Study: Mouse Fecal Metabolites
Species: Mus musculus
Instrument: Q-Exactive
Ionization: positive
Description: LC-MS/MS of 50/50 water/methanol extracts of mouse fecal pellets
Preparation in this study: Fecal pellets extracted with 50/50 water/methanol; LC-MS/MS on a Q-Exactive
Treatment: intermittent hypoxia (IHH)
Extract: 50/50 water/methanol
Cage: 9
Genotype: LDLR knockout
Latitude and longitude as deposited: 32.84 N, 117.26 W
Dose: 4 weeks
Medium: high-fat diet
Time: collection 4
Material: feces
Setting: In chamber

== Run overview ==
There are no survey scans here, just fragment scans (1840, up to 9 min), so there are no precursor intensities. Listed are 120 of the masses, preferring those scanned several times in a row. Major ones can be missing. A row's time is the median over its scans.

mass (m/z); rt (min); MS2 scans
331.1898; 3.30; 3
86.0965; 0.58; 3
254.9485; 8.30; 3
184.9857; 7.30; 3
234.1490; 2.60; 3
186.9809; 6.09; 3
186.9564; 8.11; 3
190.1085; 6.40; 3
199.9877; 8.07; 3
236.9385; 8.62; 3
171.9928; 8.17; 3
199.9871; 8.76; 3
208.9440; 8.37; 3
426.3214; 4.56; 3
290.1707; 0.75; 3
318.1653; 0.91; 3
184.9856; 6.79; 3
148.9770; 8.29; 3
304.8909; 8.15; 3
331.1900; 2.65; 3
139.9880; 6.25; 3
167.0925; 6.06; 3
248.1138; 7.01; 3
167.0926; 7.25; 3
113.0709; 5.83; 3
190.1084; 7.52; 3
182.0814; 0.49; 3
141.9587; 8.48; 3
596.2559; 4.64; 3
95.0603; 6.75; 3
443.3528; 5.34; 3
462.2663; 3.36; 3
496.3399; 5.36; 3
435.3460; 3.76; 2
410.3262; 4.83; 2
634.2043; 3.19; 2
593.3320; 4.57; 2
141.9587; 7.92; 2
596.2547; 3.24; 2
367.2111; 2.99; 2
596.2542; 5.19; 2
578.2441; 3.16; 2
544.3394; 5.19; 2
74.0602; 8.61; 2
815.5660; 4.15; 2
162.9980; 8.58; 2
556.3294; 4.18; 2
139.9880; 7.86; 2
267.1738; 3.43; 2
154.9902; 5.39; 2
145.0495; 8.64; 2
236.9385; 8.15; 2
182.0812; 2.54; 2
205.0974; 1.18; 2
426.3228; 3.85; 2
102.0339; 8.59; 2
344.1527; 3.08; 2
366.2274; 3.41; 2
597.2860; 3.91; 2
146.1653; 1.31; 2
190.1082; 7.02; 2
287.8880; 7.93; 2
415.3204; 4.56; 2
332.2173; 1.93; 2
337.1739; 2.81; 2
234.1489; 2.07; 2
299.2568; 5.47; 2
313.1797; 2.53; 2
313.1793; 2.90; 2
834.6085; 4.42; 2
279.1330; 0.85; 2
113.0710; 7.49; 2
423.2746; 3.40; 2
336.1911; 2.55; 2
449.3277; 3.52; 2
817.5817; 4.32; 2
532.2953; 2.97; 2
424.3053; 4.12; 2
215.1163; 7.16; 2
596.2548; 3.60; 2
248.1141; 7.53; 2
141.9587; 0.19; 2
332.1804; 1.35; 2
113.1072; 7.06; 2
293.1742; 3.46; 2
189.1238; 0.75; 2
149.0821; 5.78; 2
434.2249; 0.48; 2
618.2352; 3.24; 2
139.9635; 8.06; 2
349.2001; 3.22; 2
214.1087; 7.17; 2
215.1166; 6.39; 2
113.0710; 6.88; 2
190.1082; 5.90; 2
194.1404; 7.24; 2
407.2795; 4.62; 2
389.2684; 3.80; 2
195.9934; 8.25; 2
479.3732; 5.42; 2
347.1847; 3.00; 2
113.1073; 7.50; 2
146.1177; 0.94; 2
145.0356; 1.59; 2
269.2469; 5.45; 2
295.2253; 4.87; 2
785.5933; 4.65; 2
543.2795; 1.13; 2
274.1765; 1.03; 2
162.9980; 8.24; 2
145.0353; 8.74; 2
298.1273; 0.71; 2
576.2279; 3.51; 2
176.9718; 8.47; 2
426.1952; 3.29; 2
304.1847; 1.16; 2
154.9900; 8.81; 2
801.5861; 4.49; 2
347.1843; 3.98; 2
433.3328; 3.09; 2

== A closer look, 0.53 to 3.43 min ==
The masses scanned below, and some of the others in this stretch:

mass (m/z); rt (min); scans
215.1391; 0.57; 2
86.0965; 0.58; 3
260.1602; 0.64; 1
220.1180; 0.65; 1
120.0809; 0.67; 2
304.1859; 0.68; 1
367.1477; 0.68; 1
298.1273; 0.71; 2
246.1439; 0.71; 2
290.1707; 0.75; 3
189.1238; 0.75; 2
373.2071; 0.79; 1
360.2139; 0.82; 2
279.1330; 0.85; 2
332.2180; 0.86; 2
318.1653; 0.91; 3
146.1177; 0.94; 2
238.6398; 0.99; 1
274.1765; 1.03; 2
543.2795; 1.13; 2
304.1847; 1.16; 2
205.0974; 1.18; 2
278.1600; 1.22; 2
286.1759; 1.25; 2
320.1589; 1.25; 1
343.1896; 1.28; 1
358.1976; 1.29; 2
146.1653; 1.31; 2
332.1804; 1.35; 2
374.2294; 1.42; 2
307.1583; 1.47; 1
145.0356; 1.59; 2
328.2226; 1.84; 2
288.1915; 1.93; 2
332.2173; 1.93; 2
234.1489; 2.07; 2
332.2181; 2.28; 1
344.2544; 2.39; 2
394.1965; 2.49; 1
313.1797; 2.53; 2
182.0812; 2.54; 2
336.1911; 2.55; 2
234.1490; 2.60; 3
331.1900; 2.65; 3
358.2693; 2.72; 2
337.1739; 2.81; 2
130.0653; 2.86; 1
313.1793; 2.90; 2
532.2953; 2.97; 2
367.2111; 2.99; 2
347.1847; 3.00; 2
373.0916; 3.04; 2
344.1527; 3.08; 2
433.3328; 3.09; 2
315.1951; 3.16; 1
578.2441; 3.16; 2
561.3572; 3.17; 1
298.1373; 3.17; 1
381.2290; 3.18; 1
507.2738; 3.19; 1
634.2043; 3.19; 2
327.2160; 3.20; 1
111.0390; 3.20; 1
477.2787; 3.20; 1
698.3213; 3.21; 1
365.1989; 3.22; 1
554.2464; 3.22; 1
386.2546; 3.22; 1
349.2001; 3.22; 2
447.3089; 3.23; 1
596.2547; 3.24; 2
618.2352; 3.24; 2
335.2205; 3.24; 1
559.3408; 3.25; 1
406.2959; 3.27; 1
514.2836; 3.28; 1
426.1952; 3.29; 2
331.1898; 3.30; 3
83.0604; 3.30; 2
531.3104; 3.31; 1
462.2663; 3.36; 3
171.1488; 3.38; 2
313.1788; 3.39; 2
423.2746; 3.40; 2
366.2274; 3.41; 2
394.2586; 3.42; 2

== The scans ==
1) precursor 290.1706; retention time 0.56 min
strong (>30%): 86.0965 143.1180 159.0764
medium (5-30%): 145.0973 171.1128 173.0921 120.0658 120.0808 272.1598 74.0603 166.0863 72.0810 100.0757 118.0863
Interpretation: Ion C12H24N3O5+, likely [M+H]+ of C12H23N3O5; structure open.
Assigned peaks: m/z 272.1598 C12H22N3O4+ (loss of H2O) | m/z 173.0921 C7H13N2O3+ (loss of C5H11NO2) | m/z 171.1128 C8H15N2O2+ (loss of C4H9NO3) | m/z 166.0863 C9H12NO2+ | m/z 159.0764 C6H11N2O3+ (loss of C6H13NO2) | m/z 145.0973 C6H13N2O2+ (loss of C6H11NO3) | m/z 143.1180 C7H15N2O+ (loss of C5H9NO4) | m/z 120.0808 C8H10N+ | m/z 120.0658 C4H10NO3+ (loss of C8H14N2O2) | m/z 118.0863 C5H12NO2+ (loss of C7H12N2O3) | m/z 100.0757 C5H10NO+ (loss of C7H14N2O4) | m/z 86.0965 C5H12N+ | m/z 74.0603 C3H8NO+ | m/z 72.0810 C4H10N+

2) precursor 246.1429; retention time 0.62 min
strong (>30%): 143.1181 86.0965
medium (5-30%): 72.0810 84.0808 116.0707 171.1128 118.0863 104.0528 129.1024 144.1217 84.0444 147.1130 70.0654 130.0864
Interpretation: Ion C10H20N3O4+, likely [M+H]+ of C10H19N3O4; structure open.
Possible structures for C10H19N3O4 [M+H]+ (probability): Gly-Leu-Gly, CC(C)CC(NC(=O)CN)C(=O)NCC(=O)O 10% | Gly-Ile-Gly, CCC(C)C(NC(=O)CN)C(=O)NCC(=O)O 6% | something else 84%
Assigned peaks: m/z 171.1128 C8H15N2O2+ (loss of C2H5NO2) | m/z 147.1130 C6H15N2O2+ (loss of C4H5NO2) | m/z 143.1181 C7H15N2O+ (loss of C3H5NO3) | m/z 130.0864 C6H12NO2+ (loss of C4H8N2O2) | m/z 129.1024 C6H13N2O+ (loss of C4H7NO3) | m/z 118.0863 C5H12NO2+ (loss of C5H8N2O2) | m/z 116.0707 C5H10NO2+ (loss of C5H10N2O2) | m/z 86.0965 C5H12N+ (loss of C5H8N2O4) | m/z 84.0808 C5H10N+ (loss of C5H10N2O4) | m/z 84.0444 C4H6NO+ (loss of C6H14N2O3) | m/z 72.0810 C4H10N+ (loss of C6H10N2O4) | m/z 70.0654 C4H8N+ (loss of C6H12N2O4)

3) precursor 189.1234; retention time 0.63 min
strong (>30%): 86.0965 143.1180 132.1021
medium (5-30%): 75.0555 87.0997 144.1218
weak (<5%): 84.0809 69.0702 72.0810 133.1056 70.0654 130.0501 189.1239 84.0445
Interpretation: Ion formula C8H17N2O3+; adduct and structure open.
Assigned peaks: m/z 189.1239 C8H17N2O3+ precursor | m/z 143.1180 C7H15N2O+ (loss of CH2O2) | m/z 132.1021 C6H14NO2+ (loss of C2H3NO) | m/z 86.0965 C5H12N+ (loss of C3H5NO3) | m/z 84.0809 C5H10N+ (loss of C3H7NO3) | m/z 75.0555 C2H7N2O+ (loss of C6H10O2) | m/z 69.0702 C5H9+ (loss of C3H8N2O3)

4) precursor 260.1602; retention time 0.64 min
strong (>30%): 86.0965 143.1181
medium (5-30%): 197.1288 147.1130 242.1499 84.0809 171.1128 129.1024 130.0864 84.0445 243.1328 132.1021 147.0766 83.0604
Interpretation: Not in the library, but it fragments like Gly-Ile (CCC(C)C(NC(=O)CN)C(=O)O) offset by +71.0371 = +C3H5NO. Ion C11H22N3O4+, neutral C11H21N3O4. The scaffold is a hypothesis.
Assigned peaks: m/z 243.1328 C11H19N2O4+ (loss of NH3) | m/z 242.1499 C11H20N3O3+ (loss of H2O) | m/z 197.1288 C10H17N2O2+ (loss of CH5NO2) | m/z 171.1128 C8H15N2O2+ (loss of C3H7NO2) | m/z 147.1130 C6H15N2O2+ (loss of C5H7NO2) | m/z 143.1181 C7H15N2O+ (loss of C4H7NO3) | m/z 132.1021 C6H14NO2+ (loss of C5H8N2O2) | m/z 130.0864 C6H12NO2+ (loss of C5H10N2O2) | m/z 129.1024 C6H13N2O+ (loss of C5H9NO3) | m/z 86.0965 C5H12N+ (loss of C6H10N2O4) | m/z 84.0809 C5H10N+ (loss of C6H12N2O4) | m/z 84.0445 C4H6NO+ (loss of C7H16N2O3)

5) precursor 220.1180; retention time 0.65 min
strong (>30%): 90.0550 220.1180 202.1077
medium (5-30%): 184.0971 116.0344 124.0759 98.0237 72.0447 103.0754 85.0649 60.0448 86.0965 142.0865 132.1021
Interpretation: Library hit: pantothenic acid; C9H17NO5; [M+H]+; C(O)(C(=O)NCCC(=O)O)C(C)(C)CO.
Assigned peaks: m/z 220.1180 C9H18NO5+ precursor | m/z 202.1077 C9H16NO4+ (loss of H2O) | m/z 184.0971 C9H14NO3+ (loss of 2 H2O) | m/z 142.0865 C7H12NO2+ (loss of C2H6O3) | m/z 124.0759 C7H10NO+ | m/z 116.0344 C4H6NO3+ from *C(=O)NCCC(=O)O | m/z 103.0754 C5H11O2+ from *C(O)C(C)(C)CO | m/z 98.0237 C4H4NO2+ | m/z 90.0550 C3H8NO2+ (loss of C6H10O3) | m/z 86.0965 C5H12N+ (loss of C4H6O5) | m/z 85.0649 C5H9O+ (loss of C4H9NO4) | m/z 72.0447 C3H6NO+ (loss of C6H12O4)

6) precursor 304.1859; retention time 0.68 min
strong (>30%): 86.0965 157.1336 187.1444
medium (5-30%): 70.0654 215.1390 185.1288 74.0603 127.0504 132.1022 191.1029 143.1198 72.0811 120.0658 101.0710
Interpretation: Ion C13H26N3O5+, likely [M+H]+ of C13H25N3O5; structure open. Likely class: Polypeptides.
Possible structures for C13H25N3O5 [M+H]+ (probability): Ile-Ala-Thr, CCC(C)C(N)C(=O)NC(C)C(=O)NC(C(=O)O)C(C)O 24% | Leu-Ala-Thr, CC(C)CC(N)C(=O)NC(C)C(=O)NC(C(=O)O)C(C)O 6% | something else 70%
Assigned peaks: m/z 215.1390 C10H19N2O3+ (loss of C3H7NO2) | m/z 191.1029 C7H15N2O4+ (loss of C6H11NO) | m/z 187.1444 C9H19N2O2+ (loss of C4H7NO3) | m/z 185.1288 C9H17N2O2+ (loss of C4H9NO3) | m/z 157.1336 C8H17N2O+ (loss of C5H9NO4) | m/z 132.1022 C6H14NO2+ (loss of C7H12N2O3) | m/z 127.0504 C5H7N2O2+ (loss of C8H19NO3) | m/z 120.0658 C4H10NO3+ (loss of C9H16N2O2) | m/z 101.0710 C4H9N2O+ | m/z 86.0965 C5H12N+ | m/z 74.0603 C3H8NO+ | m/z 72.0811 C4H10N+ | m/z 70.0654 C4H8N+

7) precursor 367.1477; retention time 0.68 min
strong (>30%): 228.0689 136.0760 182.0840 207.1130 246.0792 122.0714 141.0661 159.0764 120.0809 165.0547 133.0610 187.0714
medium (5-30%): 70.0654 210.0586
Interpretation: Ion C17H23N2O7+, likely [M+H]+ of C17H22N2O7; structure open. This scan alone may not settle the call.
Assigned peaks: m/z 246.0792 C16H10N2O+• | m/z 207.1130 C11H15N2O2+ (loss of C6H8O5) | m/z 187.0714 C7H11N2O4+ (loss of C10H12O3) | m/z 182.0840 C12H10N2+• | m/z 165.0547 C9H9O3+ | m/z 159.0764 C6H11N2O3+ | m/z 141.0661 C6H9N2O2+ | m/z 136.0760 C8H10NO+ | m/z 133.0610 C4H9N2O3+ | m/z 120.0809 C8H10N+ | m/z 70.0654 C4H8N+

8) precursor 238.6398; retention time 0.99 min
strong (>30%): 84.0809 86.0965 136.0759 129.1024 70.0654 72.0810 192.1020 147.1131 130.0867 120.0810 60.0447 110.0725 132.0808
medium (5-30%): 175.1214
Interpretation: No annotation.

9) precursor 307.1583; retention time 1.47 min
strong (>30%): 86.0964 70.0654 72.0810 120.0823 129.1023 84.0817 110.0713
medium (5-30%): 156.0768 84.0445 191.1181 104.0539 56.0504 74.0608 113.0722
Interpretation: By mass alone: 86.0964 C5H12N+, 84.0817 C5H10N+, 84.0445 C4H6NO+, 74.0608 C3H8NO+, 72.0810 C4H10N+, 70.0654 C4H8N+, 56.0504 C3H6N+.

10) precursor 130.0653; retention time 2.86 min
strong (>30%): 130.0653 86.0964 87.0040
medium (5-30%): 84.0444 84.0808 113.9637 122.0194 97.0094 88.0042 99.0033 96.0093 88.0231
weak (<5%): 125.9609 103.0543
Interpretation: Best ion formula, uncertain: C9H8N+. This spectrum alone may not be enough to confirm it. Much of the strong signal is not assigned to this ion.

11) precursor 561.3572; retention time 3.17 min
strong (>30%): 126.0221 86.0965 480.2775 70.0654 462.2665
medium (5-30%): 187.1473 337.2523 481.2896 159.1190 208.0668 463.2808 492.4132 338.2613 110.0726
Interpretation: Best ion formula, uncertain: C28H53N2O7S+. Likely class: Steroids and steroid derivatives.
Possible structures for C28H49NO7S [M+NH4]+ (probability): CCC1C(O)C2C3CCC(C(C)CCC(=O)NCCS(=O)(=O)O)C3(C)CC(O)C2C2(C)CCC(O)CC12 10% | COC1(OC)CCC2(C)C(CC(O)C3C2CCC2(C)C(C(C)CCC(=O)NCCS(=O)(=O)O)CCC32)C1 (in silico) 6% | something else 84%
Assigned peaks: m/z 480.2775 C26H42NO5S+ | m/z 463.2808 C22H43N2O6S+ (loss of C6H10O) | m/z 462.2665 C26H40NO4S+ | m/z 337.2523 C16H37N2O3S+ | m/z 208.0668 C10H12N2OS+• | m/z 187.1473 C14H19+ | m/z 159.1190 C9H19S+ | m/z 126.0221 C2H8NO3S+ | m/z 86.0965 C5H12N+ | m/z 70.0654 C4H8N+

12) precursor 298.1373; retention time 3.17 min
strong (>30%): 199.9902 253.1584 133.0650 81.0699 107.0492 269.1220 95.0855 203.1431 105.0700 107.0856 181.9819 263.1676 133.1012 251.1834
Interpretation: By mass alone: 133.1012 C10H13+, 107.0856 C8H11+, 105.0700 C8H9+, 95.0855 C7H11+, 81.0699 C6H9+.

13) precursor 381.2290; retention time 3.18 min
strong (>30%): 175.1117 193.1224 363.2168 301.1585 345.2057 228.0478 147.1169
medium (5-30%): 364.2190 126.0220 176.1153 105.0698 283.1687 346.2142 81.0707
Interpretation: Losses from the precursor: H2O to 363.2168. By mass alone: 147.1169 C11H15+, 105.0698 C8H9+, 81.0707 C6H9+. Ranked ion formulas (unconfirmed): C22H29N4O2+ 0.38.

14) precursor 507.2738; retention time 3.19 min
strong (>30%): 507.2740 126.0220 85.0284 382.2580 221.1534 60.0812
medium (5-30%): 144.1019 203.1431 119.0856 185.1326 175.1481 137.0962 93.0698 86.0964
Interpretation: Ion C23H43N2O8S+, likely [M+H]+ of C23H42N2O8S; structure open.
Possible structures for C23H42N2O8S [M+H]+ (probability): C[N+](C)(C)CC(CC(=O)[O-])OC(=O)CCCCCCCC=CCCCC(=O)NCCS(=O)(=O)O (in silico) 11% | something else 89%
Assigned peaks: m/z 507.2740 C23H43N2O8S+ precursor | m/z 382.2580 C21H36NO5+ (loss of C2H7NO3S) | m/z 221.1534 C14H21O2+ | m/z 203.1431 C14H19O+ | m/z 185.1326 C14H17+ | m/z 175.1481 C13H19+ | m/z 144.1019 C7H14NO2+ | m/z 137.0962 C9H13O+ | m/z 126.0220 C2H8NO3S+ | m/z 119.0856 C9H11+ | m/z 93.0698 C7H9+ | m/z 86.0964 C5H12N+ | m/z 85.0284 C4H5O2+ | m/z 60.0812 C3H10N+

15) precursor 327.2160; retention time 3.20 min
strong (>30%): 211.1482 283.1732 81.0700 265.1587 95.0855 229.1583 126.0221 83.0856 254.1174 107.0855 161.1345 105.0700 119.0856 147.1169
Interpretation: Ion C18H31O5+, likely [M+H]+ of C18H30O5; structure open.
Assigned peaks: m/z 229.1583 C16H21O+ | m/z 211.1482 C16H19+ | m/z 147.1169 C11H15+ (loss of C7H16O5) | m/z 119.0856 C9H11+ | m/z 107.0855 C8H11+ | m/z 105.0700 C8H9+ | m/z 95.0855 C7H11+ | m/z 83.0856 C6H11+ | m/z 81.0700 C6H9+

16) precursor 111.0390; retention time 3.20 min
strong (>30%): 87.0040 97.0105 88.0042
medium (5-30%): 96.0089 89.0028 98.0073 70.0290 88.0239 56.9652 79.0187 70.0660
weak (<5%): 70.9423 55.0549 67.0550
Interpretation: Not annotated.

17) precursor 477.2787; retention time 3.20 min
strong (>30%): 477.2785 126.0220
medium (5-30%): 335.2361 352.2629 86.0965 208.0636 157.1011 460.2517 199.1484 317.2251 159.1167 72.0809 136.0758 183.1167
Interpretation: Losses from the precursor: NH3 to 460.2517. Ranked ion formulas (unconfirmed): C26H41N2O4S+ 0.58. If C26H41N2O4S+: fragment formulas: 460.2517 C26H38NO4S+, 352.2629 C24H34NO+, 208.0636 C7H14NO4S+, 199.1484 C15H19+, 183.1167 C14H15+, 159.1167 C12H15+, 157.1011 C12H13+, 136.0758 C8H10NO+, 126.0220 C2H8NO3S+, 86.0965 C5H12N+, 72.0809 C4H10N+.

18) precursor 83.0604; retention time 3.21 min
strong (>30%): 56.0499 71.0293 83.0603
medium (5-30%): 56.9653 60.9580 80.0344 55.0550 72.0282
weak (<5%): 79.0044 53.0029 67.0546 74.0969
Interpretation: Ion formula C4H7N2+; adduct and structure open. This scan alone may not settle the call.

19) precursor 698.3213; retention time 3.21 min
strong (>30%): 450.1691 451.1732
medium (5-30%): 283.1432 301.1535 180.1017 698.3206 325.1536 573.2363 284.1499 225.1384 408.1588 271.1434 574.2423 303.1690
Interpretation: Ion C35H48N5O8S+, likely [M+H]+ of C35H47N5O8S; structure open.
Assigned peaks: m/z 698.3206 C35H48N5O8S+ precursor | m/z 574.2423 C33H36NO8+ | m/z 573.2363 C28H37N4O7S+ (loss of C7H11NO) | m/z 408.1588 C19H26N3O5S+ | m/z 180.1017 C10H14NO2+

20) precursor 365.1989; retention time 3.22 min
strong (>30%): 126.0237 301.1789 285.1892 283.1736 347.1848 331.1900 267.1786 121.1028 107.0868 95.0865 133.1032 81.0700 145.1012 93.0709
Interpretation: By mass alone: 145.1012 C11H13+, 95.0865 C7H11+, 93.0709 C7H9+, 81.0700 C6H9+.

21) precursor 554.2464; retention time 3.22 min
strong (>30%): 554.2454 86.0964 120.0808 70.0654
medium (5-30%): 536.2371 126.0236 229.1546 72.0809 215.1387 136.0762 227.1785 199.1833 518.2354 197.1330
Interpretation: Losses from the precursor: H2O to 536.2371. By mass alone: 136.0762 C8H10NO+, 120.0808 C8H10N+, 86.0964 C5H12N+, 72.0809 C4H10N+, 70.0654 C4H8N+. Ranked ion formulas (unconfirmed): C27H35F3N3O6+ 0.11.

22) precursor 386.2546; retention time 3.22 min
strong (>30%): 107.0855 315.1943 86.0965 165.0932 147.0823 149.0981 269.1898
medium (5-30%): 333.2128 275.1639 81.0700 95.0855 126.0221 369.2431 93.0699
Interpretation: Best ion formula, uncertain: C20H36NO6+.
Assigned peaks: m/z 315.1943 C20H27O3+ | m/z 275.1639 C17H23O3+ | m/z 269.1898 C19H25O+ | m/z 107.0855 C8H11+ | m/z 95.0855 C7H11+ | m/z 93.0699 C7H9+ | m/z 81.0700 C6H9+

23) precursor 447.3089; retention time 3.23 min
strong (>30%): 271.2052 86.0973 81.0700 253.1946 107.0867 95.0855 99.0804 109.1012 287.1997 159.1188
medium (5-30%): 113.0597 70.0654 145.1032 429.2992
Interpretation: Losses from the precursor: H2O to 429.2992. By mass alone: 109.1012 C8H13+, 107.0867 C8H11+, 95.0855 C7H11+, 86.0973 C5H12N+, 81.0700 C6H9+, 70.0654 C4H8N+.

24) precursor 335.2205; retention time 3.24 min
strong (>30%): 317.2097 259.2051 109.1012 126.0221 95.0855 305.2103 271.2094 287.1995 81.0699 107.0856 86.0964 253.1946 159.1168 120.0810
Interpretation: Losses from the precursor: H2O to 317.2097, CH2O to 305.2103. By mass alone: 159.1168 C12H15+, 120.0810 C8H10N+, 109.1012 C8H13+, 107.0856 C8H11+, 95.0855 C7H11+, 86.0964 C5H12N+, 81.0699 C6H9+.

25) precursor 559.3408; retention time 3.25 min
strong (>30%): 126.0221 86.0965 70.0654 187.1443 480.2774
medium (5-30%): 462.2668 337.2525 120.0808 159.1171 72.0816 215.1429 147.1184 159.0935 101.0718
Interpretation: Best ion formula, uncertain: C28H51N2O7S+.
Possible structures for C28H47NO7S [M+NH4]+ (probability): CC(CCC(=O)NCCS(=O)(=O)O)C1CCC2C3C(=O)CC4CC(OCCO)CCC4(C)C3CCC12C (in silico) 11% | something else 89%
Assigned peaks: m/z 480.2774 C26H42NO5S+ | m/z 462.2668 C26H40NO4S+ | m/z 337.2525 C16H37N2O3S+ | m/z 215.1429 C15H19O+ | m/z 187.1443 C9H19N2O2+ | m/z 159.1171 C12H15+ | m/z 126.0221 C2H8NO3S+ | m/z 120.0808 C8H10N+ | m/z 101.0718 C4H9N2O+ | m/z 86.0965 C5H12N+ | m/z 72.0816 C4H10N+ | m/z 70.0654 C4H8N+

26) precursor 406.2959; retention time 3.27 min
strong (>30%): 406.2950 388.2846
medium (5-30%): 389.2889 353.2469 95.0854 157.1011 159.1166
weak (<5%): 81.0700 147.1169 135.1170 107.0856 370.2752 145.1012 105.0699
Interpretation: Ion C24H40NO4+, likely [M+H]+ of C24H39NO4; structure open.
Possible structures for C24H39NO4 [M+H]+ (probability): CC(CCC(=O)O)C1CCC2C3C(=NO)CC4CC(O)CCC4(C)C3CCC12C 13% | CC(CCC(=O)O)C1CCC2C3NC(=O)CC4CC(O)CCC4(C)C3CCC12C 10% | CC(CCC(=O)O)C1CCC2C3CCC4CC(O)CCC4(C)C3CC(=O)NC12C 6% | CC(CCC(=O)O)C1CCC2C3C(N)C(=O)C4CC(O)CCC4(C)C3CCC12C (in silico) 6% | CC(CCC(=O)O)C1CCC2C1(C)CCC1C3(C)CCC(O)CC3CC(=O)C12N 4% | something else 61%
Assigned peaks: m/z 406.2950 C24H40NO4+ precursor | m/z 388.2846 C24H38NO3+ (loss of H2O) | m/z 370.2752 C24H36NO2+ (loss of 2 H2O) | m/z 353.2469 C24H33O2+ (loss of 2 H2O + NH3) | m/z 159.1166 C12H15+ | m/z 157.1011 C12H13+ | m/z 147.1169 C11H15+ | m/z 145.1012 C11H13+ | m/z 135.1170 C10H15+ | m/z 107.0856 C8H11+ | m/z 105.0699 C8H9+ | m/z 95.0854 C7H11+ | m/z 81.0700 C6H9+

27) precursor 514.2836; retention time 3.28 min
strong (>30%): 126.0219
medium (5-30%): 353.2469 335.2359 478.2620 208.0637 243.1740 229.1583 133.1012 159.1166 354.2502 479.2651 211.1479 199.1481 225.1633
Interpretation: Tentatively 7-oxo-taurodeoxycholate, CC(CCC(=O)NCCS(=O)(=O)O)C1CCC2C3C(=O)CC4CC(O)CCC4(C)C3CC(O)C12C (C26H43NO7S, [M+H]+).
Possible structures for C26H43NO7S [M+H]+ (probability): 7-oxo-taurodeoxycholate, CC(CCC(=O)NCCS(=O)(=O)O)C1CCC2C3C(=O)CC4CC(O)CCC4(C)C3CC(O)C12C 51% | something else 49%
Assigned peaks: m/z 478.2620 C26H40NO5S+ (loss of 2 H2O) | m/z 353.2469 C24H33O2+ | m/z 335.2359 C24H31O+ | m/z 243.1740 C17H23O+ | m/z 229.1583 C16H21O+ | m/z 225.1633 C17H21+ | m/z 211.1479 C16H19+ | m/z 208.0637 C7H14NO4S+ | m/z 199.1481 C15H19+ | m/z 159.1166 C12H15+ | m/z 133.1012 C10H13+ | m/z 126.0219 C2H8NO3S+

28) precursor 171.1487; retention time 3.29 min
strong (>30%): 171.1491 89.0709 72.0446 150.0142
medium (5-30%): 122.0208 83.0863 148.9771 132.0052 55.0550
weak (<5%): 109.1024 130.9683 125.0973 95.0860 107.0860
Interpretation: Tentatively 3-Cyclohexyl-1,1-dimethylurea, CN(C)C(=O)NC1CCCCC1 (C9H18N2O, [M+H]+).
Possible structures for C9H18N2O [M+H]+ (probability): 3-Cyclohexyl-1,1-dimethylurea, CN(C)C(=O)NC1CCCCC1 62% | something else 38%
Assigned peaks: m/z 171.1491 C9H19N2O+ precursor | m/z 125.0973 C8H13O+ (loss of CH6N2) | m/z 95.0860 C7H11+ (loss of C2H8N2O) | m/z 89.0709 C3H9N2O+ (loss of C6H10) | m/z 83.0863 C6H11+ (loss of C3H8N2O) | m/z 72.0446 C3H6NO+ (loss of C6H13N) | m/z 55.0550 C4H7+ (loss of C5H12N2O)

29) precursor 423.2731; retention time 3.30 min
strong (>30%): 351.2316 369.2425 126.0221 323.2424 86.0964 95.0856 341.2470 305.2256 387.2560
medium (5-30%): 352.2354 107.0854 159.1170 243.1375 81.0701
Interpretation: Losses from the precursor: 3 H2O to 369.2425. By mass alone: 159.1170 C12H15+, 107.0854 C8H11+, 95.0856 C7H11+, 86.0964 C5H12N+, 81.0701 C6H9+.

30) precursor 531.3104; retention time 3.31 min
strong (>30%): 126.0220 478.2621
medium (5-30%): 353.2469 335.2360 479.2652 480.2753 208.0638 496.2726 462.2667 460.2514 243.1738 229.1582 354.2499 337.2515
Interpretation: Elutes with scan 27, and together they fit one molecule, C26H43NO7S, as [M+H]+ there and [M+NH4]+ here. So this ion is probably C26H47N2O7S+.
Possible structures for C26H43NO7S [M+NH4]+ (probability): CC(CCC(=O)NCCS(=O)(=O)O)C1CCC2C3C(=O)C(O)C4CC(O)CCC4(C)C3CCC12C (in silico) 14% | something else 86%
Assigned peaks: m/z 496.2726 C26H42NO6S+ (loss of H2O + NH3) | m/z 478.2621 C26H40NO5S+ (loss of 2 H2O + NH3) | m/z 460.2514 C26H38NO4S+ | m/z 243.1738 C17H23O+ | m/z 229.1582 C16H21O+ | m/z 208.0638 C7H14NO4S+ | m/z 126.0220 C2H8NO3S+

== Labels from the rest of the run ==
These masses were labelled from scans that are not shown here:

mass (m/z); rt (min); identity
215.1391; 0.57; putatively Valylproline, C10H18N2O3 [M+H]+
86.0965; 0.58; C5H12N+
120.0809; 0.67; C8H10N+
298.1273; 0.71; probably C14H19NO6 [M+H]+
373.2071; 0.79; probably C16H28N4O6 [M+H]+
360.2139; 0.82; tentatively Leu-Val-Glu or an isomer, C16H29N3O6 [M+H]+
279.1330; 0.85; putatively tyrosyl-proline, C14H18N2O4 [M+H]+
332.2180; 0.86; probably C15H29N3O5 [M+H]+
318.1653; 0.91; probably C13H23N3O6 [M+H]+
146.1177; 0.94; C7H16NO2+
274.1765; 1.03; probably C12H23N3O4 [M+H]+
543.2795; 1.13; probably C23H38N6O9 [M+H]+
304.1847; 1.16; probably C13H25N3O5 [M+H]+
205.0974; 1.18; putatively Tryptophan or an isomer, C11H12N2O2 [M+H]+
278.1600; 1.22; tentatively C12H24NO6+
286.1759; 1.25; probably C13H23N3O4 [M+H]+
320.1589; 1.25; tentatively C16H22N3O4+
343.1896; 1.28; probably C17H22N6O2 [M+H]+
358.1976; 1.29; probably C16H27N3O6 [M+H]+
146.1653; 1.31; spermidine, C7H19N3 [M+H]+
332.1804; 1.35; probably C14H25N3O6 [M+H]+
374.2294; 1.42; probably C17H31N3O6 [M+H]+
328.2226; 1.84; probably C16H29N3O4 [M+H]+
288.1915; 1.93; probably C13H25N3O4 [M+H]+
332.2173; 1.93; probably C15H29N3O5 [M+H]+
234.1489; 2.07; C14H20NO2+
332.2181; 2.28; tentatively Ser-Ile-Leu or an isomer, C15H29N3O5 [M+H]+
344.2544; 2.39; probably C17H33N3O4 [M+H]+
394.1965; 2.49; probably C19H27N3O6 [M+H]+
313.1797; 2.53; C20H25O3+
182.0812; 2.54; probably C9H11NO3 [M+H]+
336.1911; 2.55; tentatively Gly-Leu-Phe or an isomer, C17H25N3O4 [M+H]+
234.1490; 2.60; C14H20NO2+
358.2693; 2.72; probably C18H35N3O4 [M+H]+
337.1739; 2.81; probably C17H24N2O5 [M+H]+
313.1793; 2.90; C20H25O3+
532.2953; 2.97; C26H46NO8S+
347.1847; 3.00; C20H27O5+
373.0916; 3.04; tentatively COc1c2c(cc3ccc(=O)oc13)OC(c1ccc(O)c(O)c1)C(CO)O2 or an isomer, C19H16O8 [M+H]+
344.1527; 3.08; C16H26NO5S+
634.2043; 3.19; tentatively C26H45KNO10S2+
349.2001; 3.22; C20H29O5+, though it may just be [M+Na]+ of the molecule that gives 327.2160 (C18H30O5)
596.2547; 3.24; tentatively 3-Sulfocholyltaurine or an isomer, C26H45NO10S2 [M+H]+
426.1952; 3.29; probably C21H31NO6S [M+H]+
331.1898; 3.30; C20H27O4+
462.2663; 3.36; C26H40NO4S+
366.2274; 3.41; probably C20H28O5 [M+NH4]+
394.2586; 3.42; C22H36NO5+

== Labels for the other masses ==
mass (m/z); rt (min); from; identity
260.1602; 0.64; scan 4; C11H22N3O4+
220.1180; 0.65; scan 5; putatively pantothenic acid, C9H17NO5 [M+H]+
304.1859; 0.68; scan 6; probably C13H25N3O5 [M+H]+
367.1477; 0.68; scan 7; probably C17H22N2O7 [M+H]+
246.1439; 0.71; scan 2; probably C10H19N3O4 [M+H]+
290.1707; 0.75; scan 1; probably C12H23N3O5 [M+H]+
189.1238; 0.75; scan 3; C8H17N2O3+
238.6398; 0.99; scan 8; no label
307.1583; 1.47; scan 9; no label
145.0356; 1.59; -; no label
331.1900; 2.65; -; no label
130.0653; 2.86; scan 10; tentatively C9H8N+ (the spectrum may be mixed)
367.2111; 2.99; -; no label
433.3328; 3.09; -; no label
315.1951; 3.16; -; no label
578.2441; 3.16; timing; probably [M+H-H2O]+ of the molecule that gives 596.2547 (tentatively 3-Sulfocholyltaurine or an isomer)
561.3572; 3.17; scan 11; tentatively C28H53N2O7S+
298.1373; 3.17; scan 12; no label
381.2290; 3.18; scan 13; no label
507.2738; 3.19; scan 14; probably C23H42N2O8S [M+H]+
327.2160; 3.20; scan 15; probably C18H30O5 [M+H]+
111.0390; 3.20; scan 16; no label
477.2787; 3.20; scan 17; no label
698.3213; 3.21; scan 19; probably C35H47N5O8S [M+H]+
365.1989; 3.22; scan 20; no label
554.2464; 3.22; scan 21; no label
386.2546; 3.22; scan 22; tentatively C20H36NO6+
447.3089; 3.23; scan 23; no label
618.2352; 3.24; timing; probably [M+Na]+ of the molecule that gives 596.2547 (tentatively 3-Sulfocholyltaurine or an isomer)
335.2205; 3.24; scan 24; no label
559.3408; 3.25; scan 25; tentatively C28H51N2O7S+
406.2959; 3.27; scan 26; probably C24H39NO4 [M+H]+
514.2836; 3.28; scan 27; tentatively 7-oxo-taurodeoxycholate, C26H43NO7S [M+H]+
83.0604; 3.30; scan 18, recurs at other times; probably C4H7N2+ (perhaps background, or a peak's tail)
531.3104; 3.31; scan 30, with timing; probably [M+NH4]+ of the molecule that gives 514.2836 (tentatively 7-oxo-taurodeoxycholate)
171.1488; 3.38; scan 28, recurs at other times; tentatively 3-Cyclohexyl-1,1-dimethylurea, C9H18N2O [M+H]+ (perhaps background, or a peak's tail)
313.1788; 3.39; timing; probably [M+H-2H2O]+ of the molecule that gives 366.2274 (C20H28O5)
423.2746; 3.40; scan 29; no label

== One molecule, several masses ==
- At 3.24 min, 3 masses probably come from one molecule, tentatively 3-Sulfocholyltaurine or an isomer (C26H45NO10S2): 596.2547 [M+H]+, 618.2352 [M+Na]+ and 578.2441 [M+H-H2O]+.
- At 3.28 min, 2 masses probably come from one molecule, tentatively 7-oxo-taurodeoxycholate (C26H43NO7S): 514.2836 [M+H]+ and 531.3104 [M+NH4]+.
- At 3.41 min, 2 masses probably come from one molecule, C20H28O5: 366.2274 [M+NH4]+ and 313.1788 [M+H-2H2O]+.